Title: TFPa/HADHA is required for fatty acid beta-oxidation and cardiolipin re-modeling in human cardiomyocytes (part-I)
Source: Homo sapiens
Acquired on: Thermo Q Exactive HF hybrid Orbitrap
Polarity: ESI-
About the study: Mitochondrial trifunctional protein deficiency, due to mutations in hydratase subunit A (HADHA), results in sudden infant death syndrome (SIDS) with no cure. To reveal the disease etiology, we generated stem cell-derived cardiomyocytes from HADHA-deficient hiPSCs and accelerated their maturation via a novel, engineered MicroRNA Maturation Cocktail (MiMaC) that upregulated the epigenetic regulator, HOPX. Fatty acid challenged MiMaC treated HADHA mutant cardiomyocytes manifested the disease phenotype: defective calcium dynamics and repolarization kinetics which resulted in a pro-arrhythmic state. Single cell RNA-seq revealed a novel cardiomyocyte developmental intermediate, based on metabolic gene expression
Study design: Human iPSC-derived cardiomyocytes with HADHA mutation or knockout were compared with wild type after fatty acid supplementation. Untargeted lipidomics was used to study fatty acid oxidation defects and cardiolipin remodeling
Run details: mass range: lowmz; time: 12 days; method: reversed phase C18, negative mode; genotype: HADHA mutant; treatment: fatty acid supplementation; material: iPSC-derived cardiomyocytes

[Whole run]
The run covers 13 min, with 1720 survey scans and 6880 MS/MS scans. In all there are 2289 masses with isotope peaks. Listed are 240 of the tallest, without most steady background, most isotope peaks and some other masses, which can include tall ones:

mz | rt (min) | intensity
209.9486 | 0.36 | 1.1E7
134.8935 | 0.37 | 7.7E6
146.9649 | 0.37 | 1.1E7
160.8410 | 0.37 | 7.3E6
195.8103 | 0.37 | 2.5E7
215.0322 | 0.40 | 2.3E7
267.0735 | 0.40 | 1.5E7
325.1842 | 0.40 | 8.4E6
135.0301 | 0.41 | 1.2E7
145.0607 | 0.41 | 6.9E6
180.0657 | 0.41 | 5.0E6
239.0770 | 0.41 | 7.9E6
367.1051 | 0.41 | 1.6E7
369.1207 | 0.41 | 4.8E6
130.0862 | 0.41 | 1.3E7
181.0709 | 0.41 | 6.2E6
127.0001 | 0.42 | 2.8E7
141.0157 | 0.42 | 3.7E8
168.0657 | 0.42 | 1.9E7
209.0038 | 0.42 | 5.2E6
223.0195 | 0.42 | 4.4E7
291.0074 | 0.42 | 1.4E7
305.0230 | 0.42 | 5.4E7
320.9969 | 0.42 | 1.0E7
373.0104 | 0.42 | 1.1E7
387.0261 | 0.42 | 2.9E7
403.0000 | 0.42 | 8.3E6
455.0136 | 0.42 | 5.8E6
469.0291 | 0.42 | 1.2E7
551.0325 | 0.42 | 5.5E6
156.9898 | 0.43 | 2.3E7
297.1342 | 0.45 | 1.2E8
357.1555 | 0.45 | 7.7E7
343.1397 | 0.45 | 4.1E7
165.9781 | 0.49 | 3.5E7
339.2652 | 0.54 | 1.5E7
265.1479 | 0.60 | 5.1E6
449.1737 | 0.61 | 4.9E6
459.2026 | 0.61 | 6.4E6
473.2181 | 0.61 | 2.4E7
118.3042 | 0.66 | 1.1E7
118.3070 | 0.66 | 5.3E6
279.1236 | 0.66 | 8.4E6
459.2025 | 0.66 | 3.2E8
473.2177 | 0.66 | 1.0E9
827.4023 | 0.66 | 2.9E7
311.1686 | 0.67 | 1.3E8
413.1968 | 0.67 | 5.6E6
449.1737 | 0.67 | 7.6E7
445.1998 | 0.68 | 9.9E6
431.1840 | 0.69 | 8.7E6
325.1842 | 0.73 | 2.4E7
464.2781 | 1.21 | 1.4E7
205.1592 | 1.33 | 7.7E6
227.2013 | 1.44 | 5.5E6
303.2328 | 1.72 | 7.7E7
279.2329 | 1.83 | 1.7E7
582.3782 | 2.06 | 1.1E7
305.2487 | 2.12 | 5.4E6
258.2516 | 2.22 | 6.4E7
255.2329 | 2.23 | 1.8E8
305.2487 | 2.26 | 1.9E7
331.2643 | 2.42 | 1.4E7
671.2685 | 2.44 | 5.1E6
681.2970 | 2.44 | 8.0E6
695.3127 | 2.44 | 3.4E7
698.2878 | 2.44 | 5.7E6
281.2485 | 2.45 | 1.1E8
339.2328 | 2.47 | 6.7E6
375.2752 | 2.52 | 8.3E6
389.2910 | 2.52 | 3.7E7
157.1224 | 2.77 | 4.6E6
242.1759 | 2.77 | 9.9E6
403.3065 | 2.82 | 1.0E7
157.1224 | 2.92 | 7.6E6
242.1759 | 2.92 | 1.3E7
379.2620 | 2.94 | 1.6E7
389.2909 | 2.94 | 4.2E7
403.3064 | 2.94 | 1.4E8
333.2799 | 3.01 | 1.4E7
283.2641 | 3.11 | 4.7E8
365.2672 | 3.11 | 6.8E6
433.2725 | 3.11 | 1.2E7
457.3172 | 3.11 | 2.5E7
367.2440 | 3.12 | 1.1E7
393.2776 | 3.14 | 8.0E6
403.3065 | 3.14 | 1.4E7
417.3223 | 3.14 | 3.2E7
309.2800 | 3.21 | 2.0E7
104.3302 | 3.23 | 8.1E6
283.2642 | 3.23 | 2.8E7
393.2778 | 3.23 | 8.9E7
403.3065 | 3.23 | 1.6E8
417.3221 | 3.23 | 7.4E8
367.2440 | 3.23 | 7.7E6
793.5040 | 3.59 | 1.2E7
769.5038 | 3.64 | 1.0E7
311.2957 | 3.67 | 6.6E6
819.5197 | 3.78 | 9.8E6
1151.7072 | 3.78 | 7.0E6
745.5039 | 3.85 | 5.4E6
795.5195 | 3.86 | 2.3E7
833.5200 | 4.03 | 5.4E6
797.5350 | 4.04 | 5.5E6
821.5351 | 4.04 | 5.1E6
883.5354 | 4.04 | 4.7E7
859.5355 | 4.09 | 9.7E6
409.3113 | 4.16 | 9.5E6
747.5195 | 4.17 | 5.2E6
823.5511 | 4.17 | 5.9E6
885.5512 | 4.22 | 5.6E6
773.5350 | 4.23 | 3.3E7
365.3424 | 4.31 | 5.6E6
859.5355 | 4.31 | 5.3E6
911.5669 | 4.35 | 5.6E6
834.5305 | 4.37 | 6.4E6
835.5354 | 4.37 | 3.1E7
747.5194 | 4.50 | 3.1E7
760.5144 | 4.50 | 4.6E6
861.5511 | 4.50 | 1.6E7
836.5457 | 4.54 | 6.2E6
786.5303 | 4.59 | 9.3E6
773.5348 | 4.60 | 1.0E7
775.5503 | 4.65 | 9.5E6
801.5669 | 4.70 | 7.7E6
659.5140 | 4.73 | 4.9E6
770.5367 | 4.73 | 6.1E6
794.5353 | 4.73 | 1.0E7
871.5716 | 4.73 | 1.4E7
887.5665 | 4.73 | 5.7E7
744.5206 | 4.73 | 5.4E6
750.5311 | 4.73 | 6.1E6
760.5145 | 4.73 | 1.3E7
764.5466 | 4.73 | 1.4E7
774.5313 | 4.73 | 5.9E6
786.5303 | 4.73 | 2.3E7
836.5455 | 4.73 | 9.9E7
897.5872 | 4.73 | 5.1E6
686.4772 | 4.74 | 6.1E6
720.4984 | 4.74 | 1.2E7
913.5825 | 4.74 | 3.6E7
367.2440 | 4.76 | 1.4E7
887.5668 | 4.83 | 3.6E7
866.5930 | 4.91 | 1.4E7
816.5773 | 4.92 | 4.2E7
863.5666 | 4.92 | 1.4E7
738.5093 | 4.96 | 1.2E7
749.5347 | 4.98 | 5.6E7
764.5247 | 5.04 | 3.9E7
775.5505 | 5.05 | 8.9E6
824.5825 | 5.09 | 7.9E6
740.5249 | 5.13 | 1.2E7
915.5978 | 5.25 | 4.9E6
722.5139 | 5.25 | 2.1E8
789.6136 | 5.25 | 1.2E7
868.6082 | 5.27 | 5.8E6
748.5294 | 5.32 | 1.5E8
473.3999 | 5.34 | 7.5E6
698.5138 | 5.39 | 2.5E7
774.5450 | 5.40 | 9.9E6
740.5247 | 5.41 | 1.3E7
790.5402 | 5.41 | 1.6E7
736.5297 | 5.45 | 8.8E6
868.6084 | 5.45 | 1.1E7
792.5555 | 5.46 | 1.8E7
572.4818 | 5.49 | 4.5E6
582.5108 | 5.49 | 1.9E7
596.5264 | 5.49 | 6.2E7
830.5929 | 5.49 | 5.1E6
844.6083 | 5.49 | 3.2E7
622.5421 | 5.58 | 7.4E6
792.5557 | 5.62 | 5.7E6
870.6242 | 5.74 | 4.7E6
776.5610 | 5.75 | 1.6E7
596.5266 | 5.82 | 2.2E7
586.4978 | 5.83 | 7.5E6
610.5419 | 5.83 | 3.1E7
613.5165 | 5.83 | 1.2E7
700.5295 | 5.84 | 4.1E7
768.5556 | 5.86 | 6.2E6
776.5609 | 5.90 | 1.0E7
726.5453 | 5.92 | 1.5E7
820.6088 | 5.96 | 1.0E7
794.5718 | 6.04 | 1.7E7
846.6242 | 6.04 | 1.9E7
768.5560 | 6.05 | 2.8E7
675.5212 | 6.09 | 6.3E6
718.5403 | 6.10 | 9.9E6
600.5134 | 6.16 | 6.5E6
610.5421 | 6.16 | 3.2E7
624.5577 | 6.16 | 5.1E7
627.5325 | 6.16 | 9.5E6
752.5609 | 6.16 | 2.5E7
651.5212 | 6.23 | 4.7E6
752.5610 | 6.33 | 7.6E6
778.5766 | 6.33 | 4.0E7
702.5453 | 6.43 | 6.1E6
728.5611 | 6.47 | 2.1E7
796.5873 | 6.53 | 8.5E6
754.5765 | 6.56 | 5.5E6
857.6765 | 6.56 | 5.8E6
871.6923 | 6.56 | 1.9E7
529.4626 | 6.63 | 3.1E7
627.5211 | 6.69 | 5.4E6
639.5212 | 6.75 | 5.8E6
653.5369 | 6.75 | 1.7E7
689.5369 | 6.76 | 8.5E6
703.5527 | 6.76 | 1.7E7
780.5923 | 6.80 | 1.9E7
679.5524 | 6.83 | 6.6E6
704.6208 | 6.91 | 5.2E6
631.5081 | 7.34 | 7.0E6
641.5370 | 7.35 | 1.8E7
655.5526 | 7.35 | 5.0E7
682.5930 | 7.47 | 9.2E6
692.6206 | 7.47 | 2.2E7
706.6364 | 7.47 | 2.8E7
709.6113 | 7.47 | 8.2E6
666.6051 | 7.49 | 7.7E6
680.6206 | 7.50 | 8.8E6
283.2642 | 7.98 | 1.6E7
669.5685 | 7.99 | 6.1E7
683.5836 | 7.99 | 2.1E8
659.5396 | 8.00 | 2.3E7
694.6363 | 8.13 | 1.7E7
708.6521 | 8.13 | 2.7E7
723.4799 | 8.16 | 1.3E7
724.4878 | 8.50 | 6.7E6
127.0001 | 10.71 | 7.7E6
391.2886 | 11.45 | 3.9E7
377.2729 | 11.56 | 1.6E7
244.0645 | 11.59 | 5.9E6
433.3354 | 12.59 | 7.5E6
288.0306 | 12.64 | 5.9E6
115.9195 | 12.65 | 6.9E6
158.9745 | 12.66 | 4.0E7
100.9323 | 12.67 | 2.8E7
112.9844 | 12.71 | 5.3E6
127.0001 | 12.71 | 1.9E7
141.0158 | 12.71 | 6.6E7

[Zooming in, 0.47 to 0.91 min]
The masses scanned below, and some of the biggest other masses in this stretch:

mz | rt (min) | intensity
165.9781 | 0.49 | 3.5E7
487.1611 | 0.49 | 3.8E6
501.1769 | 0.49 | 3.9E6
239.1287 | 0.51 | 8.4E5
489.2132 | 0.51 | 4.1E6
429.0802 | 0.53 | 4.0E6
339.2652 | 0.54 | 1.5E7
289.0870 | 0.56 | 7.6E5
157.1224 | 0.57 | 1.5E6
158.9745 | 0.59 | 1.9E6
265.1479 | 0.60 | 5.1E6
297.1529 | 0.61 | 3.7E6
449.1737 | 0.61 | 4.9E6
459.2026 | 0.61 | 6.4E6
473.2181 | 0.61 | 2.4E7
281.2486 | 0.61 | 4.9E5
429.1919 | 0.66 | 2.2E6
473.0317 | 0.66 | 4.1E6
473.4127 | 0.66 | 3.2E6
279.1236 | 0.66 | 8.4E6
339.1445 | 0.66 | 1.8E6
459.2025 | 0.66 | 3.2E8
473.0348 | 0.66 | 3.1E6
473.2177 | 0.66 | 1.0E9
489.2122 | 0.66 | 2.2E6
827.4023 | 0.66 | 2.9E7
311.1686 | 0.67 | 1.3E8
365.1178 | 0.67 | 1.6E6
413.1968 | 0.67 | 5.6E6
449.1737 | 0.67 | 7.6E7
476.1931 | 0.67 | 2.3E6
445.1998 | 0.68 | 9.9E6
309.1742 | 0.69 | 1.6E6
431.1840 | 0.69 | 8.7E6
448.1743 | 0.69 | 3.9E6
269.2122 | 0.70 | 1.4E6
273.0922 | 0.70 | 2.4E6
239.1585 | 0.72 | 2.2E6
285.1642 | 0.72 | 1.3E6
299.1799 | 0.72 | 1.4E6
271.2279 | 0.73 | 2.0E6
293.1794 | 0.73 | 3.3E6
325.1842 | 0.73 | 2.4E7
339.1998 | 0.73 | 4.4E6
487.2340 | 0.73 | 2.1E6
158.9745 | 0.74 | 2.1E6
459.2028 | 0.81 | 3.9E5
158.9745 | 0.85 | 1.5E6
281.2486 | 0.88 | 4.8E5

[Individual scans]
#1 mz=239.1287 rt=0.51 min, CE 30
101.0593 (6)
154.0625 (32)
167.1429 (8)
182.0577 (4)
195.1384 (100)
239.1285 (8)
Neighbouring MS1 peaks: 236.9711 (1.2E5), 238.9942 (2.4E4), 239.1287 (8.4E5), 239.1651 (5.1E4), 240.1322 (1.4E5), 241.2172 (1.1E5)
Mass differences fit CO2 to 195.1384.

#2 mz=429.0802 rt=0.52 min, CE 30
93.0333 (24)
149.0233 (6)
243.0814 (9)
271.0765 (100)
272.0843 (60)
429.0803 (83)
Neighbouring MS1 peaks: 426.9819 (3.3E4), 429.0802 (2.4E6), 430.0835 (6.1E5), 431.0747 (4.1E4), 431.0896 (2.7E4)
Assigned product ions: 271.0765 C19H11O2-, 243.0814 C18H11O-. [M-H]- of C25H18O5S; a weak lead is O=C1C=CC(=C(c2ccc(O)cc2)c2ccccc2S(=O)(=O)Oc2ccccc2)C=C1 or something close to it. Estimated probability 0.51.
Candidates for C25H18O5S [M-H]-, with the chance of each: O=C1C=CC(=C(c2ccc(O)cc2)c2ccccc2S(=O)(=O)Oc2ccccc2)C=C1: 42%; O=S1(=O)OC(c2ccc(O)cc2)(c2ccc(O)cc2)c2cccc(-c3ccccc3)c21 (in silico): 3%; O=S(=O)(O)c1ccc2c(c1)C(c1ccc(O)cc1)(c1ccc(O)cc1)c1ccccc1-2 (in silico): 3%; none of these: 52%

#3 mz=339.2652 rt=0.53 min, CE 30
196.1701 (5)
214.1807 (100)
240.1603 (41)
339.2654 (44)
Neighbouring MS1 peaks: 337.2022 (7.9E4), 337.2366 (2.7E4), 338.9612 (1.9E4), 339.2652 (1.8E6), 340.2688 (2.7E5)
Assigned ions: 240.1603 C13H22NO3-, 214.1807 C12H24NO2-, 196.1701 C12H22NO-. Likely CUDA (internal standard), O=C(O)CCCCCCCCCCCNC(=O)NC1CCCCC1 or a close isomer (C19H36N2O3, [M-H]-). Estimated probability 0.75.

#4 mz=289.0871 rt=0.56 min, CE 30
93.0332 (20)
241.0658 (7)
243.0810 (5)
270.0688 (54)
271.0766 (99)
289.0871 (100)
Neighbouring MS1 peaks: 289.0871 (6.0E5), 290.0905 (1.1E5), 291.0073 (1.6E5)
Fragments: 271.0766 C19H11O2-, 243.0810 C18H11O-. Best ion formula, uncertain: C19H13O3-. Estimated probability 0.63.

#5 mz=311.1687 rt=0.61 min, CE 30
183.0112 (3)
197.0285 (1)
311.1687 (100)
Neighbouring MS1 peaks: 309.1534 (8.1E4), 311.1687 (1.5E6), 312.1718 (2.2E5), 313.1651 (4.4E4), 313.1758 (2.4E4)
Assigned product ions: 197.0285 C9H9O3S-, 183.0112 C8H7O3S-. Ion C17H27O3S-, likely [M-H]- of C17H28O3S; structure open. Estimated probability 1.00.
Candidates for C17H28O3S [M-H]-, with the chance of each: 4-undecan-3-ylbenzenesulfonic acid, CCCCCCCCC(CC)c1ccc(S(=O)(=O)O)cc1: 10%; C11-LAS, CCCCCCC(CCCC)c1ccc(S(=O)(=O)O)cc1: 7%; 4-undecan-4-ylbenzenesulfonic acid, CCCCCCCC(CCC)c1ccc(S(=O)(=O)O)cc1 (in silico): 4%; none of these: 79%

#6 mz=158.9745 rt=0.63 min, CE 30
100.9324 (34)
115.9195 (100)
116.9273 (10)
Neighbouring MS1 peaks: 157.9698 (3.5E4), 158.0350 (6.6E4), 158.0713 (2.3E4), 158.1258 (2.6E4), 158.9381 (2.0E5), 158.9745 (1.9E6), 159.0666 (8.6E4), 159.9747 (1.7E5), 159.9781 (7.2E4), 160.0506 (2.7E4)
Likely inorganic or metal-containing ion. Estimated probability 0.80.

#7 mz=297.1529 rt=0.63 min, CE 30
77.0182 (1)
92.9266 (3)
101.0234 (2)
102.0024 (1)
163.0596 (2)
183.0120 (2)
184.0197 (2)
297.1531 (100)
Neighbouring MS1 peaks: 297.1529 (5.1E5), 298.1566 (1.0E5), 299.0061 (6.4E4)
Ion C16H25O3S-, likely [M-H]- of C16H26O3S; structure open. A better scan would help confirm this. Estimated probability 0.93.
Candidates for C16H26O3S [M-H]-, with the chance of each: 4-decan-2-ylbenzenesulfonic acid, CCCCCCCCC(C)c1ccc(S(=O)(=O)O)cc1: 16%; 4-decan-3-ylbenzenesulfonic acid, CCCCCCCC(CC)c1ccc(S(=O)(=O)O)cc1: 6%; C10-LAS, CCCCCCC(CCC)c1ccc(S(=O)(=O)O)cc1: 4%; 4-decan-5-ylbenzenesulfonic acid, CCCCCC(CCCC)c1ccc(S(=O)(=O)O)cc1: 3%; none of these: 71%

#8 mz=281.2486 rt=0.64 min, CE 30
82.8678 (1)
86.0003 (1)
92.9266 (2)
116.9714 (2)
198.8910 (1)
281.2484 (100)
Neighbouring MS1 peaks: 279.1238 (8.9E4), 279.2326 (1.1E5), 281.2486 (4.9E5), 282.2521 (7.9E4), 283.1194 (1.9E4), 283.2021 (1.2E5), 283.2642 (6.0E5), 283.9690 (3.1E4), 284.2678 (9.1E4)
Likely inorganic or metal-containing ion. A better scan would help confirm this. Estimated probability 0.78.

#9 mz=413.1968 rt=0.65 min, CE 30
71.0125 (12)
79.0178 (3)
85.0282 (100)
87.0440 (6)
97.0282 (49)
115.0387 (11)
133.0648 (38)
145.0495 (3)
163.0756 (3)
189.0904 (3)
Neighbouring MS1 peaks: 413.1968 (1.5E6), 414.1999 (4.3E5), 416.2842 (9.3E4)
Best ion formula, uncertain: C24H29O6-. This ion alone may not settle the call.

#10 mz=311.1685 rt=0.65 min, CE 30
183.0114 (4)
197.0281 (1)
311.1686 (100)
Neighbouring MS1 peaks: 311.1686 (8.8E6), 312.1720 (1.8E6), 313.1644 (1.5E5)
Peaks explained: 197.0281 C9H9O3S-, 183.0114 C8H7O3S-. Ion C17H27O3S-, likely [M-H]- of C17H28O3S; structure open. Estimated probability 1.00.
Candidates for C17H28O3S [M-H]-, with the chance of each: 4-undecan-3-ylbenzenesulfonic acid, CCCCCCCCC(CC)c1ccc(S(=O)(=O)O)cc1: 10%; C11-LAS, CCCCCCC(CCCC)c1ccc(S(=O)(=O)O)cc1: 7%; 4-undecan-4-ylbenzenesulfonic acid, CCCCCCCC(CCC)c1ccc(S(=O)(=O)O)cc1 (in silico): 4%; none of these: 79%

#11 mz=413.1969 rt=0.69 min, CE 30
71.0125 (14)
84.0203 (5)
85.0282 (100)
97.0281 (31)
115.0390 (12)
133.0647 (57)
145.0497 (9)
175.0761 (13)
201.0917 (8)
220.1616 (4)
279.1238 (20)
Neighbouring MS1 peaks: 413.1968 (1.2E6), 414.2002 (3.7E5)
Best ion formula, uncertain: C24H29O6-. This ion alone may not settle the call.

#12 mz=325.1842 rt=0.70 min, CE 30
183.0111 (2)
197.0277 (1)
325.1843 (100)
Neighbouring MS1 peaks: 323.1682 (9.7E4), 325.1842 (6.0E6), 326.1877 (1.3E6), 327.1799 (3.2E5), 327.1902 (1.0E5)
Ion C18H29O3S-, likely [M-H]- of C18H30O3S; structure open. Estimated probability 0.90. Likely class: Benzene and substituted derivatives. A better scan would help confirm this.

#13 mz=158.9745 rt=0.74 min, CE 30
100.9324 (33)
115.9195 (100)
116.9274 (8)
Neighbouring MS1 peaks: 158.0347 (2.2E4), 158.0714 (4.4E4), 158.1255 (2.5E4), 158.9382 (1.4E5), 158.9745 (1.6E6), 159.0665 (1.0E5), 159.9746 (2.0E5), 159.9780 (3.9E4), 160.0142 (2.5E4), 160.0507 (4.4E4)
Likely inorganic or metal-containing ion. Estimated probability 0.80.

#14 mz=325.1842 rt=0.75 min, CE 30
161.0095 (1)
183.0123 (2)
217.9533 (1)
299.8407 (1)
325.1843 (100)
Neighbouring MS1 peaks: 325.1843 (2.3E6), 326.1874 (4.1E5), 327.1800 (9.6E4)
The ion is C18H29O3S-. A better scan would help confirm this.

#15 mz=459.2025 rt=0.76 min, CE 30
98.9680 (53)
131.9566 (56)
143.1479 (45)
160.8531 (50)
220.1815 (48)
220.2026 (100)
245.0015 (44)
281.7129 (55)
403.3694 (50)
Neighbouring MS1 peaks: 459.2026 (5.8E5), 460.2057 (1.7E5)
Elutes with scan 9, and together they fit one molecule, C24H30O6, as [M-H]- there and [M+HCOO]- here. The ion is then C25H31O8-.

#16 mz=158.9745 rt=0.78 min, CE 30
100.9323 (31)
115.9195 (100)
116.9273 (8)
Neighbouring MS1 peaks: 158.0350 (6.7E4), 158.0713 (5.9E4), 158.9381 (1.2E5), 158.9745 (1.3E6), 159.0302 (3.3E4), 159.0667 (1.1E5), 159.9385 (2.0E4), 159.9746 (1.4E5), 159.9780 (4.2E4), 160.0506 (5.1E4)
Likely inorganic or metal-containing ion. Estimated probability 0.80.

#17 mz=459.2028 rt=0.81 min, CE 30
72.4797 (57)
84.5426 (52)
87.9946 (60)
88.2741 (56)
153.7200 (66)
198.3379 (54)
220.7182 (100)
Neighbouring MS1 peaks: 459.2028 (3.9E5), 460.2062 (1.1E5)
Best ion formula, uncertain: C25H31O8-. A better scan would help confirm this. Much of the strong signal is not assigned to this ion.

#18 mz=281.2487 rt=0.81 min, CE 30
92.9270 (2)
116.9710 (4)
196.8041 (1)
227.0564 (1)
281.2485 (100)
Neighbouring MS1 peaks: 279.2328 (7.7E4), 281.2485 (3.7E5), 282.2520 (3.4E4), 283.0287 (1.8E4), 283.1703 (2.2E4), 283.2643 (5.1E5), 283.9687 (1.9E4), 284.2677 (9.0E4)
Best ion formula, uncertain: C18H33O2-.

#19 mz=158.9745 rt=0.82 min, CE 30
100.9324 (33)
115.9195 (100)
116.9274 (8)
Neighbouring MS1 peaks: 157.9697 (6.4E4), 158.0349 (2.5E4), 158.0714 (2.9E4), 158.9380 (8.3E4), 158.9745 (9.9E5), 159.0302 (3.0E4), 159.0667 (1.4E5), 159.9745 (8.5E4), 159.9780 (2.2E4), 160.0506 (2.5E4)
Likely inorganic or metal-containing ion. Estimated probability 0.80.

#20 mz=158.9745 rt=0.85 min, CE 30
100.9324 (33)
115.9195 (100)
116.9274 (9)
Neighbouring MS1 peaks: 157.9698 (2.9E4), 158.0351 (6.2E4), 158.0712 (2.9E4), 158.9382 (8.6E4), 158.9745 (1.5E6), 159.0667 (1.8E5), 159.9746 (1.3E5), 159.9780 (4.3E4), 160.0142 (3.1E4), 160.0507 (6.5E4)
Likely inorganic or metal-containing ion. Estimated probability 0.80.

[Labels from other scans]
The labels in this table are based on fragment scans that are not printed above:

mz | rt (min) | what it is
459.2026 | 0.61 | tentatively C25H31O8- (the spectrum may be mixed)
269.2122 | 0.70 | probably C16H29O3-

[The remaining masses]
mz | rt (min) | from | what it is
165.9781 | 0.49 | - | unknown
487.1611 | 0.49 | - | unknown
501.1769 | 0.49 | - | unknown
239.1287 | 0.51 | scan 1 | unknown
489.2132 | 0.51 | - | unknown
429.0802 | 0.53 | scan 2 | tentatively O=C1C=CC(=C(c2ccc(O)cc2)c2ccccc2S(=O)(=O)Oc2ccccc2)C=C1 or an isomer, C25H18O5S [M-H]-, usually a lab contaminant
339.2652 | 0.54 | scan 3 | likely CUDA (internal standard) or an isomer, C19H36N2O3 [M-H]-, often an added standard
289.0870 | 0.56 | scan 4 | tentatively C19H13O3-
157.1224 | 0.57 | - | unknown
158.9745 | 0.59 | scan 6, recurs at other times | probably an inorganic or metal-containing ion (perhaps background, or a peak's tail)
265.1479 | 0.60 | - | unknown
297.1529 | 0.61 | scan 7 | probably C16H26O3S [M-H]-
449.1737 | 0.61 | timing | probably [M+Cl]- of the molecule that gives 459.2026 (tentatively C24H30O6)
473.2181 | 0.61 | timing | probably [M+CH3COO]- of the molecule that gives 459.2026 (tentatively C24H30O6)
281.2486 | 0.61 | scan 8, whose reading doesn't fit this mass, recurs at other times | unknown (perhaps background, or a peak's tail)
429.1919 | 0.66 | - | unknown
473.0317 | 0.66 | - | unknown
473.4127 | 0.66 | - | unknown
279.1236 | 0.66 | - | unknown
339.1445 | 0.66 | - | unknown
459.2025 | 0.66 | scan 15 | tentatively C25H31O8- (the spectrum may be mixed), which with 413.1968, 473.2177, 449.1737, 476.1931 and 827.4023 fits [M+HCOO]- of C24H30O6
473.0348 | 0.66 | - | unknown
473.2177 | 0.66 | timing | probably [M+CH3COO]- of the molecule that gives 459.2025 (tentatively C24H30O6)
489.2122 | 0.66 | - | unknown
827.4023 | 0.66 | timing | probably [2M-H]- of the molecule that gives 459.2025 (tentatively C24H30O6)
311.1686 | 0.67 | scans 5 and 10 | probably C17H28O3S [M-H]-
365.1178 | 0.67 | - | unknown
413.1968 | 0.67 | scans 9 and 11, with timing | probably [M-H]- of the molecule that gives 459.2025 (tentatively C24H30O6)
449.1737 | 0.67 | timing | probably [M+Cl]- of the molecule that gives 459.2025 (tentatively C24H30O6)
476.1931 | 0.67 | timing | probably [M+NO3]- of the molecule that gives 459.2025 (tentatively C24H30O6)
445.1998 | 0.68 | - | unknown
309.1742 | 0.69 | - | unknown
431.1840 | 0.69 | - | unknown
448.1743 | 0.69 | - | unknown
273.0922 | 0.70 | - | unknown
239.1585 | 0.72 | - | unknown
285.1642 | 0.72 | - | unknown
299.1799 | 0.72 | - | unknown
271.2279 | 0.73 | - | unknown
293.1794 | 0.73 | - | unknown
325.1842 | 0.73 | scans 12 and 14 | probably C18H30O3S [M-H]-
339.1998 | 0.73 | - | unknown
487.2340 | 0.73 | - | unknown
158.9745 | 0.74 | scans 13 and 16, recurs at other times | probably an inorganic or metal-containing ion (perhaps background, or a peak's tail)
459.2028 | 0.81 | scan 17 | tentatively C25H31O8- (the spectrum may be mixed)
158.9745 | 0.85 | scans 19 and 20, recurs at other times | probably an inorganic or metal-containing ion (perhaps background, or a peak's tail)
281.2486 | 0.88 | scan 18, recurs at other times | tentatively C18H33O2- (perhaps background, or a peak's tail)

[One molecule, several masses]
- At 0.61 min, 3 masses probably come from one molecule, C24H30O6: 459.2026 [M+HCOO]-, 473.2181 [M+CH3COO]- and 449.1737 [M+Cl]-.
- At 0.66 min, 6 masses probably come from one molecule, C24H30O6: 459.2025 [M+HCOO]-, 413.1968 [M-H]-, 473.2177 [M+CH3COO]-, 449.1737 [M+Cl]-, 476.1931 [M+NO3]- and 827.4023 [2M-H]-.